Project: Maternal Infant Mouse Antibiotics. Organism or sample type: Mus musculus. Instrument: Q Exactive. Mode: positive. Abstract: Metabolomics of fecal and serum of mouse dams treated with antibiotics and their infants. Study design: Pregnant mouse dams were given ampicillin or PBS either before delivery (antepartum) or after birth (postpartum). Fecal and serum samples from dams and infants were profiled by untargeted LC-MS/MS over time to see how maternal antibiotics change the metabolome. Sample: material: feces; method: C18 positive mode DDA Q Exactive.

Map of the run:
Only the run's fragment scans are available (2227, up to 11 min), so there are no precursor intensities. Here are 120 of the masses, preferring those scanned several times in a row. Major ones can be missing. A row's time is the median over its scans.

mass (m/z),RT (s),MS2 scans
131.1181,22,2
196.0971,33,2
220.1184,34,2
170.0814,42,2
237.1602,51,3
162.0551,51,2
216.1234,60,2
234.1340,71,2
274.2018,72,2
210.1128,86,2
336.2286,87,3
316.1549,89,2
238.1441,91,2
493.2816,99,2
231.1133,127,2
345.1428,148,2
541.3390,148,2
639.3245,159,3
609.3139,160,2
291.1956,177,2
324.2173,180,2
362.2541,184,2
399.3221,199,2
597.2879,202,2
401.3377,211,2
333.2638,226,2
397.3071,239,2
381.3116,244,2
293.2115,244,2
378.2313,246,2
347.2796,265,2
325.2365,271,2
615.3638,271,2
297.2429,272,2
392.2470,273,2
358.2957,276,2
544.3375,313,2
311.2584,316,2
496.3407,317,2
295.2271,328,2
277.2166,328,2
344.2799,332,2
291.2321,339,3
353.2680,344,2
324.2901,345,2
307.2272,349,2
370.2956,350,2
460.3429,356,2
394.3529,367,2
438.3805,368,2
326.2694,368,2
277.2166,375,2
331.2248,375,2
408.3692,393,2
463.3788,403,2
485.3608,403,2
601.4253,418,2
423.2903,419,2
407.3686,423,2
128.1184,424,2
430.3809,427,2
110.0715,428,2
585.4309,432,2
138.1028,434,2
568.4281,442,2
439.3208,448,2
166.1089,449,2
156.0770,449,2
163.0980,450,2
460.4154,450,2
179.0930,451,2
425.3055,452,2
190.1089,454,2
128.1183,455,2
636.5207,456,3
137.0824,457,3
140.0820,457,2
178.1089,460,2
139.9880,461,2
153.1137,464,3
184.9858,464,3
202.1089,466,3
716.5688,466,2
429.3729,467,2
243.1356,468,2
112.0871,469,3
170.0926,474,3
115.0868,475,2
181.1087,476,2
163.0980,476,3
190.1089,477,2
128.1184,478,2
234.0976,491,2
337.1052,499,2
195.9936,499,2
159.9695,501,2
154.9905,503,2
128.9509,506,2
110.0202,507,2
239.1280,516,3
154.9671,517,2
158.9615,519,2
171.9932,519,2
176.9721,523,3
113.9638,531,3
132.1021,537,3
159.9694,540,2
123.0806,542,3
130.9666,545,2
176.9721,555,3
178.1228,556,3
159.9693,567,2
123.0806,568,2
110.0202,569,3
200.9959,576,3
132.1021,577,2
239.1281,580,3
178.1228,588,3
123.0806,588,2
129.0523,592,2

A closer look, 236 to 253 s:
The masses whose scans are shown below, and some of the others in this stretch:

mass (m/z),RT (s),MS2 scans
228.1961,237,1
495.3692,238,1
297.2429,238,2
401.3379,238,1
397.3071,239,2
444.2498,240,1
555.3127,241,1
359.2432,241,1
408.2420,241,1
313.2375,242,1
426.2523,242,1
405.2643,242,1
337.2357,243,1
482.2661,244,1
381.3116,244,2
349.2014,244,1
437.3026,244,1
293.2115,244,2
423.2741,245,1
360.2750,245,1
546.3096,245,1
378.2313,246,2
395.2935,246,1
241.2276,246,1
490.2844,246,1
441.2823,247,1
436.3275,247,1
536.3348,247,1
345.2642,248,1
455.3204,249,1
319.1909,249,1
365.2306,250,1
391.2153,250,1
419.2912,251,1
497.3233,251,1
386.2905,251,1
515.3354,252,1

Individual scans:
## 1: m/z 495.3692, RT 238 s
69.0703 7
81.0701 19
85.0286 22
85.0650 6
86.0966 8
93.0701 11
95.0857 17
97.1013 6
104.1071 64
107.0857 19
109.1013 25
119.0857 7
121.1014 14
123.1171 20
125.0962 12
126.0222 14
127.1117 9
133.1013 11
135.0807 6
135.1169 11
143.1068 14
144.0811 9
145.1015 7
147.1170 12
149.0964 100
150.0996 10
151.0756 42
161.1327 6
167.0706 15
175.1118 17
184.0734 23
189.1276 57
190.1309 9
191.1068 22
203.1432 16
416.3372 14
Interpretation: Ion formula probably C29H51O6+. Another ion of the same compound would help confirm this.
Peak assignments:
  203.1432 = C14H19O+
  191.1068 = C12H15O2+
  189.1276 = C13H17O+
  175.1118 = C12H15O+
  167.0706 = C9H11O3+
  161.1327 = C12H17+
  151.0756 = C9H11O2+
  149.0964 = C10H13O+
  147.1170 = C11H15+
  145.1015 = C11H13+
  143.1068 = C8H15O2+
  135.0807 = C9H11O+
  127.1117 = C8H15O+
  125.0962 = C8H13O+
  123.1171 = C9H15+
  119.0857 = C9H11+
  109.1013 = C8H13+
  107.0857 = C8H11+
  97.1013 = C7H13+
  95.0857 = C7H11+
  93.0701 = C7H9+
  85.0650 = C5H9O+
  85.0286 = C4H5O2+
  81.0701 = C6H9+
  69.0703 = C5H9+

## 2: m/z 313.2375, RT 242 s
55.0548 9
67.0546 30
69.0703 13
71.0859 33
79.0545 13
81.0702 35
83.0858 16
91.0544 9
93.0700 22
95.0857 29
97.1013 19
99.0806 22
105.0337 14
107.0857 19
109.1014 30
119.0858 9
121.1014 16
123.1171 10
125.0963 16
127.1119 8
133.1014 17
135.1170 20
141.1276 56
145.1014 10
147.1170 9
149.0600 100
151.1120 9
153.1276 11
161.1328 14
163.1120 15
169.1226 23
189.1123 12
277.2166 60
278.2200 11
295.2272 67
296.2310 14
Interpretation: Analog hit: FA 18:1;O2 | [M+H]+ | delta -2.0157 | -H2. Formula C18H32O4, [M+H]+. Treat the relationship as a lead only.
Peak assignments:
  277.2166 = C18H29O2+ (loss of 2 H2O)
  163.1120 = C11H15O+
  161.1328 = C12H17+
  153.1276 = C10H17O+
  151.1120 = C10H15O+
  149.0600 = C9H9O2+
  147.1170 = C11H15+
  145.1014 = C11H13+
  123.1171 = C9H15+
  119.0858 = C9H11+
  109.1014 = C8H13+
  107.0857 = C8H11+
  105.0337 = C7H5O+
  99.0806 = C6H11O+
  97.1013 = C7H13+
  95.0857 = C7H11+
  93.0700 = C7H9+
  91.0544 = C7H7+
  83.0858 = C6H11+
  81.0702 = C6H9+
  79.0545 = C6H7+
  71.0859 = C5H11+
  69.0703 = C5H9+
  67.0546 = C5H7+
  55.0548 = C4H7+

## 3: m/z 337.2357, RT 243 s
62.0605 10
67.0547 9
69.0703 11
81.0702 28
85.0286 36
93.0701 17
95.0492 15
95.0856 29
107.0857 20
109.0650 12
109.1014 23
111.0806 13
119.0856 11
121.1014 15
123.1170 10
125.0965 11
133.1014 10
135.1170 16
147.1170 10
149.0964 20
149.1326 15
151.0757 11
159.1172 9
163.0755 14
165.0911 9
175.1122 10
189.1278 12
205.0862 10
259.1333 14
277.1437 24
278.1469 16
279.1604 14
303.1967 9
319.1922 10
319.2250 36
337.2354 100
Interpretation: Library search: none. No confident formula. Mass differences fit H2O to 319.2250. Small ions: 151.0757 C9H11O2+, 149.1326 C11H17+, 149.0964 C10H13O+, 147.1170 C11H15+, 125.0965 C8H13O+, 123.1170 C9H15+, 119.0856 C9H11+, 111.0806 C7H11O+, 109.1014 C8H13+, 109.0650 C7H9O+, 107.0857 C8H11+, 95.0856 C7H11+, 95.0492 C6H7O+, 93.0701 C7H9+, 85.0286 C4H5O2+, 81.0702 C6H9+, 69.0703 C5H9+, 67.0547 C5H7+, 62.0605 C2H8NO+.

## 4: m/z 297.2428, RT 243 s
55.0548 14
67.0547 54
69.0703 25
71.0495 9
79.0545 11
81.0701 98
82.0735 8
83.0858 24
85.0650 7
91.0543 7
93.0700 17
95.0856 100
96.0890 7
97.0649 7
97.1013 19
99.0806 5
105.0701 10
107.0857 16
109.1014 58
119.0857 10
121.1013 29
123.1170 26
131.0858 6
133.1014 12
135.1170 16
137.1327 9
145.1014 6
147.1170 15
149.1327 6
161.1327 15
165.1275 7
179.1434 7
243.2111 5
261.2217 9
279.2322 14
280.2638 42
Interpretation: Tentatively the lipid FA 18:1;O2 (C18H34O4, [M+H-H2O]+).
Peak assignments:
  279.2322 = C18H31O2+ (loss of H2O)
  261.2217 = C18H29O+ (loss of 2 H2O)
  243.2111 = C18H27+ (loss of 3 H2O)
  179.1434 = C12H19O+
  165.1275 = C11H17O+
  161.1327 = C12H17+
  149.1327 = C11H17+
  147.1170 = C11H15+
  145.1014 = C11H13+
  137.1327 = C10H17+
  131.0858 = C10H11+
  123.1170 = C9H15+
  119.0857 = C9H11+
  109.1014 = C8H13+
  107.0857 = C8H11+
  105.0701 = C8H9+
  99.0806 = C6H11O+
  97.1013 = C7H13+
  97.0649 = C6H9O+
  95.0856 = C7H11+
  93.0700 = C7H9+
  91.0543 = C7H7+
  85.0650 = C5H9O+
  83.0858 = C6H11+
  81.0701 = C6H9+
  79.0545 = C6H7+
  71.0495 = C4H7O+
  69.0703 = C5H9+
  67.0547 = C5H7+
  55.0548 = C4H7+

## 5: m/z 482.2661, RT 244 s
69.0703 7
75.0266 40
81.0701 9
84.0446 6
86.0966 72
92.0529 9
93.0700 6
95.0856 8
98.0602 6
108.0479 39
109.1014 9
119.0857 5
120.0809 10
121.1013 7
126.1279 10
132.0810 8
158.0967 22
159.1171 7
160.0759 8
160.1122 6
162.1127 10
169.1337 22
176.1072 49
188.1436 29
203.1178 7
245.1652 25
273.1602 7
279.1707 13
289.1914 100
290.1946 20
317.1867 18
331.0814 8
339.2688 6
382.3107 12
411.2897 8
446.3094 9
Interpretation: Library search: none. No confident formula. Small ions: 169.1337 C9H17N2O+, 162.1127 C7H16NO3+, 160.1122 C11H14N+, 159.1171 C12H15+, 158.0967 C11H12N+, 132.0810 C9H10N+, 126.1279 C8H16N+, 120.0809 C8H10N+, 119.0857 C9H11+, 109.1014 C8H13+, 98.0602 C5H8NO+, 95.0856 C7H11+, 93.0700 C7H9+, 86.0966 C5H12N+, 84.0446 C4H6NO+, 81.0701 C6H9+, 69.0703 C5H9+. Commonly read as 86.0966 (leucine or isoleucine immonium), though other structures fit.

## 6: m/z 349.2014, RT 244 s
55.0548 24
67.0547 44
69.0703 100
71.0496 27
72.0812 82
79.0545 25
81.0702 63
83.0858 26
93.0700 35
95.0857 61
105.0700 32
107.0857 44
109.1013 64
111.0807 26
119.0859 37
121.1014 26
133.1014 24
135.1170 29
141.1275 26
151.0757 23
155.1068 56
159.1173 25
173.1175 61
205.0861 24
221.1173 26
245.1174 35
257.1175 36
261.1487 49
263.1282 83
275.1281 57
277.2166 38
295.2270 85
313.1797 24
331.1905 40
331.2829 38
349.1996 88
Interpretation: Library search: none. No confident formula. Mass differences fit H2O to 331.1905, 2 H2O to 313.1797. Small ions: 173.1175 C9H17O3+, 159.1173 C12H15+, 155.1068 C9H15O2+, 151.0757 C9H11O2+, 141.1275 C9H17O+, 119.0859 C9H11+, 111.0807 C7H11O+, 109.1013 C8H13+, 107.0857 C8H11+, 105.0700 C8H9+, 95.0857 C7H11+, 93.0700 C7H9+, 83.0858 C6H11+, 81.0702 C6H9+, 79.0545 C6H7+, 72.0812 C4H10N+, 71.0496 C4H7O+, 69.0703 C5H9+, 67.0547 C5H7+.

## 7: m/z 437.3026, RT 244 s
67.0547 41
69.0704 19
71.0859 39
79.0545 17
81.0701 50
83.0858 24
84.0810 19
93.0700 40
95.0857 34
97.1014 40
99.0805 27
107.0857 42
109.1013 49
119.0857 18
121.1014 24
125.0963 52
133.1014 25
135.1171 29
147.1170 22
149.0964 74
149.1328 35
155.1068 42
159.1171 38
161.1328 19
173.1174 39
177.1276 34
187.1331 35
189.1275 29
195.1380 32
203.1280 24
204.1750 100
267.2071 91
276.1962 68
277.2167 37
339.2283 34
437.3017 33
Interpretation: Ion formula probably C24H41N2O5+. Another ion of the same compound would help confirm this.
Peak assignments:
  437.3017 = C24H41N2O5+ (precursor)
  339.2283 = C18H31N2O4+ (loss of C6H10O)
  277.2167 = C18H29O2+
  276.1962 = C17H26NO2+
  267.2071 = C15H27N2O2+
  204.1750 = C14H22N+
  203.1280 = C10H19O4+
  195.1380 = C12H19O2+
  189.1275 = C13H17O+
  187.1331 = C10H19O3+
  177.1276 = C12H17O+
  173.1174 = C9H17O3+
  161.1328 = C12H17+
  159.1171 = C12H15+
  155.1068 = C9H15O2+
  149.1328 = C11H17+
  149.0964 = C10H13O+
  147.1170 = C11H15+
  125.0963 = C8H13O+
  119.0857 = C9H11+
  109.1013 = C8H13+
  107.0857 = C8H11+
  99.0805 = C6H11O+
  97.1014 = C7H13+
  95.0857 = C7H11+
  93.0700 = C7H9+
  84.0810 = C5H10N+
  83.0858 = C6H11+
  81.0701 = C6H9+
  79.0545 = C6H7+
  71.0859 = C5H11+
  69.0704 = C5H9+
  67.0547 = C5H7+

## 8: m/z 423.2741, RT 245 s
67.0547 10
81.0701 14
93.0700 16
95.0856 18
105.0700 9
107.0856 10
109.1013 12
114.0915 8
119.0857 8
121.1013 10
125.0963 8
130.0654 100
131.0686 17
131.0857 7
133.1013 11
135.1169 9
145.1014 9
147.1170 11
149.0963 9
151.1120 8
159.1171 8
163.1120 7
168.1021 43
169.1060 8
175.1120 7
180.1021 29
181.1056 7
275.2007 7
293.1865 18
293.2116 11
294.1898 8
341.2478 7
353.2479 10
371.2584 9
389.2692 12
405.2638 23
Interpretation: The ion is C24H39O6+. A better scan would help confirm this. Much of the strong signal is not assigned to this ion.

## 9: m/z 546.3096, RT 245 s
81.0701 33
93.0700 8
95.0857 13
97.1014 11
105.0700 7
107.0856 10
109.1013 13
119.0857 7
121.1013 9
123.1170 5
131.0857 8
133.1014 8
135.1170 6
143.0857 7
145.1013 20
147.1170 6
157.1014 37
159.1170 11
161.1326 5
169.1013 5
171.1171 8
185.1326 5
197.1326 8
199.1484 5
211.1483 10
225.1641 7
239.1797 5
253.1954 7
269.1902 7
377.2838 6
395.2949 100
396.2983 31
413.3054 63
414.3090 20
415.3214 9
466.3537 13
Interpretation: C27H48NO8S+; most likely C27H44O8S as [M+NH4]+. No structure assigned.

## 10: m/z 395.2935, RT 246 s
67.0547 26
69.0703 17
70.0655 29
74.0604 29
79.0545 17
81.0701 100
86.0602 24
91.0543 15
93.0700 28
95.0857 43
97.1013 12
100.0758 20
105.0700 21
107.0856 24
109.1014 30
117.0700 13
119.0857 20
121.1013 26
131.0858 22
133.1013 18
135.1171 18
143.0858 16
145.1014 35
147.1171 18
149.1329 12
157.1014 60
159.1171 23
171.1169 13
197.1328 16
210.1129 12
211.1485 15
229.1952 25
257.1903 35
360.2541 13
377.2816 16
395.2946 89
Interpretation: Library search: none. No confident formula. Small ions: 171.1169 C13H15+, 159.1171 C12H15+, 157.1014 C12H13+, 149.1329 C11H17+, 147.1171 C11H15+, 145.1014 C11H13+, 143.0858 C11H11+, 131.0858 C10H11+, 119.0857 C9H11+, 117.0700 C9H9+, 109.1014 C8H13+, 107.0856 C8H11+, 105.0700 C8H9+, 100.0758 C5H10NO+, 97.1013 C7H13+, 95.0857 C7H11+, 93.0700 C7H9+, 91.0543 C7H7+, 86.0602 C4H8NO+, 81.0701 C6H9+, 79.0545 C6H7+, 74.0604 C3H8NO+, 70.0655 C4H8N+, 69.0703 C5H9+, 67.0547 C5H7+. Commonly read as 70.0655 (proline immonium), though other structures fit.

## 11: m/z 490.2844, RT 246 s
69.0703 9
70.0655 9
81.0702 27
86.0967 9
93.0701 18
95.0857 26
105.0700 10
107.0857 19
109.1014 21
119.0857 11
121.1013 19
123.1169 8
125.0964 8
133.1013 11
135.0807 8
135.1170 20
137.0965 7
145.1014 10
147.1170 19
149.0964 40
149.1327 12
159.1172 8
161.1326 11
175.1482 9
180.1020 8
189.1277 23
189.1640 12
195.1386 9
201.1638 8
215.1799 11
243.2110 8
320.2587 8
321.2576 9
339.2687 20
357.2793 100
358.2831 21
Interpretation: Ion formula probably C24H44NO7S+.
Peak assignments:
  320.2587 = C20H34NO2+
  243.2110 = C18H27+
  215.1799 = C16H23+
  201.1638 = C15H21+
  195.1386 = C12H19O2+
  189.1640 = C14H21+
  189.1277 = C13H17O+
  180.1020 = C10H14NO2+
  175.1482 = C13H19+
  161.1326 = C12H17+
  159.1172 = C12H15+
  149.1327 = C11H17+
  149.0964 = C10H13O+
  147.1170 = C11H15+
  145.1014 = C11H13+
  137.0965 = C9H13O+
  135.0807 = C9H11O+
  125.0964 = C8H13O+
  123.1169 = C9H15+
  119.0857 = C9H11+
  109.1014 = C8H13+
  107.0857 = C8H11+
  105.0700 = C8H9+
  95.0857 = C7H11+
  93.0701 = C7H9+
  81.0702 = C6H9+
  69.0703 = C5H9+

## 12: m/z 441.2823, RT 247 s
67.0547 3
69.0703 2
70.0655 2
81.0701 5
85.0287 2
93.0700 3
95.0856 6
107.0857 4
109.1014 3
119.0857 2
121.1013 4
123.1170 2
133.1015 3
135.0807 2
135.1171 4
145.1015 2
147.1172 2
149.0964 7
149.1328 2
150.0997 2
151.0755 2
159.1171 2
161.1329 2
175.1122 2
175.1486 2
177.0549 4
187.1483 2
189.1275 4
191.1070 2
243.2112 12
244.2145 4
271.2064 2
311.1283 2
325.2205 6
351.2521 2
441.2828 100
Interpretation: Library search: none. No confident formula. Small ions: 161.1329 C12H17+, 159.1171 C12H15+, 151.0755 C9H11O2+, 149.1328 C11H17+, 149.0964 C10H13O+, 147.1172 C11H15+, 145.1015 C11H13+, 135.0807 C9H11O+, 123.1170 C9H15+, 119.0857 C9H11+, 109.1014 C8H13+, 107.0857 C8H11+, 95.0856 C7H11+, 93.0700 C7H9+, 85.0287 C4H5O2+, 81.0701 C6H9+, 70.0655 C4H8N+, 69.0703 C5H9+, 67.0547 C5H7+. Commonly read as 70.0655 (proline immonium), though other structures fit.

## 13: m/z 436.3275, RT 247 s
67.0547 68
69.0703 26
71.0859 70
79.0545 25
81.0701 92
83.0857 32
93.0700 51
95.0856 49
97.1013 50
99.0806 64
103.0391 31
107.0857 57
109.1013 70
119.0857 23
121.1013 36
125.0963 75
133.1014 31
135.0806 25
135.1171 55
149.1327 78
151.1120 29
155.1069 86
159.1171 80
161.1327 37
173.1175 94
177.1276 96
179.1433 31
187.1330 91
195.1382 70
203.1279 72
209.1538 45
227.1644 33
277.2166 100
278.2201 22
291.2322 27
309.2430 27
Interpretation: C22H46NO7+; most likely C22H42O7 as [M+NH4]+. No structure assigned.
Peak assignments:
  309.2430 = C19H33O3+
  291.2322 = C19H31O2+
  227.1644 = C13H23O3+
  209.1538 = C13H21O2+
  203.1279 = C10H19O4+
  195.1382 = C12H19O2+
  187.1330 = C10H19O3+
  179.1433 = C12H19O+
  177.1276 = C12H17O+
  173.1175 = C9H17O3+
  161.1327 = C12H17+
  159.1171 = C12H15+
  155.1069 = C9H15O2+
  151.1120 = C10H15O+
  149.1327 = C11H17+
  135.0806 = C9H11O+
  125.0963 = C8H13O+
  119.0857 = C9H11+
  109.1013 = C8H13+
  107.0857 = C8H11+
  103.0391 = C4H7O3+
  99.0806 = C6H11O+
  97.1013 = C7H13+
  95.0856 = C7H11+
  93.0700 = C7H9+
  83.0857 = C6H11+
  81.0701 = C6H9+
  79.0545 = C6H7+
  71.0859 = C5H11+
  69.0703 = C5H9+
  67.0547 = C5H7+

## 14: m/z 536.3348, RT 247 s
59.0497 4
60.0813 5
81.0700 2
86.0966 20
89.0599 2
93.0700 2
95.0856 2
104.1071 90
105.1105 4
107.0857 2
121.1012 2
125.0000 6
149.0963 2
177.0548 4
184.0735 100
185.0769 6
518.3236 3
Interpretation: Tentatively the lipid LPC 18:2;O (C26H50NO8P, [M+H]+).
Peak assignments:
  184.0735 = C5H15NO4P+
  177.0548 = C10H9O3+
  125.0000 = C2H6O4P+
  104.1071 = C5H14NO+
  86.0966 = C5H12N+
  60.0813 = C3H10N+

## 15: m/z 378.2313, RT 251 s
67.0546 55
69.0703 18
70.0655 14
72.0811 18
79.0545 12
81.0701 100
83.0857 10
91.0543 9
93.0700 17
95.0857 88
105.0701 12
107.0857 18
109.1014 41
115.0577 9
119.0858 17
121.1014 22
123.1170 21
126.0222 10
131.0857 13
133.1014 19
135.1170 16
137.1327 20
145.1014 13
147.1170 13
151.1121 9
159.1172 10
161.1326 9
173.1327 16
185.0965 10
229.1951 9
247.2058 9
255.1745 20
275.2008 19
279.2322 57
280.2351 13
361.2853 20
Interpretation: C18H36NO5S+; most likely C18H32O5S as [M+NH4]+. No structure assigned.
Peak assignments:
  279.2322 = C18H31O2+
  275.2008 = C18H27O2+
  247.2058 = C17H27O+
  229.1951 = C17H25+
  185.0965 = C13H13O+
  173.1327 = C13H17+
  161.1326 = C12H17+
  159.1172 = C12H15+
  151.1121 = C10H15O+
  147.1170 = C11H15+
  145.1014 = C11H13+
  137.1327 = C10H17+
  131.0857 = C10H11+
  123.1170 = C9H15+
  119.0858 = C9H11+
  115.0577 = C6H11S+
  109.1014 = C8H13+
  107.0857 = C8H11+
  105.0701 = C8H9+
  95.0857 = C7H11+
  93.0700 = C7H9+
  91.0543 = C7H7+
  83.0857 = C6H11+
  81.0701 = C6H9+
  79.0545 = C6H7+
  69.0703 = C5H9+
  67.0546 = C5H7+

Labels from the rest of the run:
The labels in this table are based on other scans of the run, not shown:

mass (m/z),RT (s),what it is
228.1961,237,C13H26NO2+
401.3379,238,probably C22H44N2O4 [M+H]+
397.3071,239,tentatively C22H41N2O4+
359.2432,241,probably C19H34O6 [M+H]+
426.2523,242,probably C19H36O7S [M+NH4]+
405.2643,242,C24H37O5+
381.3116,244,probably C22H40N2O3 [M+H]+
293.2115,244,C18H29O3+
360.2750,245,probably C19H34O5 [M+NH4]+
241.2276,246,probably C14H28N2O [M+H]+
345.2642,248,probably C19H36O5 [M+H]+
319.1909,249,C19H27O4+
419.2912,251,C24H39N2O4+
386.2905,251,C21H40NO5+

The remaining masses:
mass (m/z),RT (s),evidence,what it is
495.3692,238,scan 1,tentatively C29H51O6+
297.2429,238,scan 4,"tentatively FA 18:1;O2, C18H34O4 [M+H-H2O]+"
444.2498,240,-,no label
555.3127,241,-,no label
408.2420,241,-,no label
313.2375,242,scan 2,probably C18H32O4 [M+H]+
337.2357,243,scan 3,no label
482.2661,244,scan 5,no label
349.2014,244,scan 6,no label
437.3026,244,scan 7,tentatively C24H41N2O5+
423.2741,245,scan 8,probably C24H39O6+ (the spectrum may be mixed)
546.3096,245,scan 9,probably C27H44O8S [M+NH4]+
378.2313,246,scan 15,probably C18H32O5S [M+NH4]+
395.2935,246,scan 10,no label
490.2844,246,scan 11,tentatively C24H44NO7S+
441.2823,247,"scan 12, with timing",probably [M+Na]+ of the molecule that gives 436.3275 (C22H42O7)
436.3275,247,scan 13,probably C22H42O7 [M+NH4]+
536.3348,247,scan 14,"tentatively LPC 18:2;O, C26H50NO8P [M+H]+"
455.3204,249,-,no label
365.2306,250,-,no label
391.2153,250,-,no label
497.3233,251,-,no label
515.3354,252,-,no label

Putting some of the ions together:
- At 247 s, 2 masses probably come from one molecule, C22H42O7: 436.3275 [M+NH4]+ and 441.2823 [M+Na]+.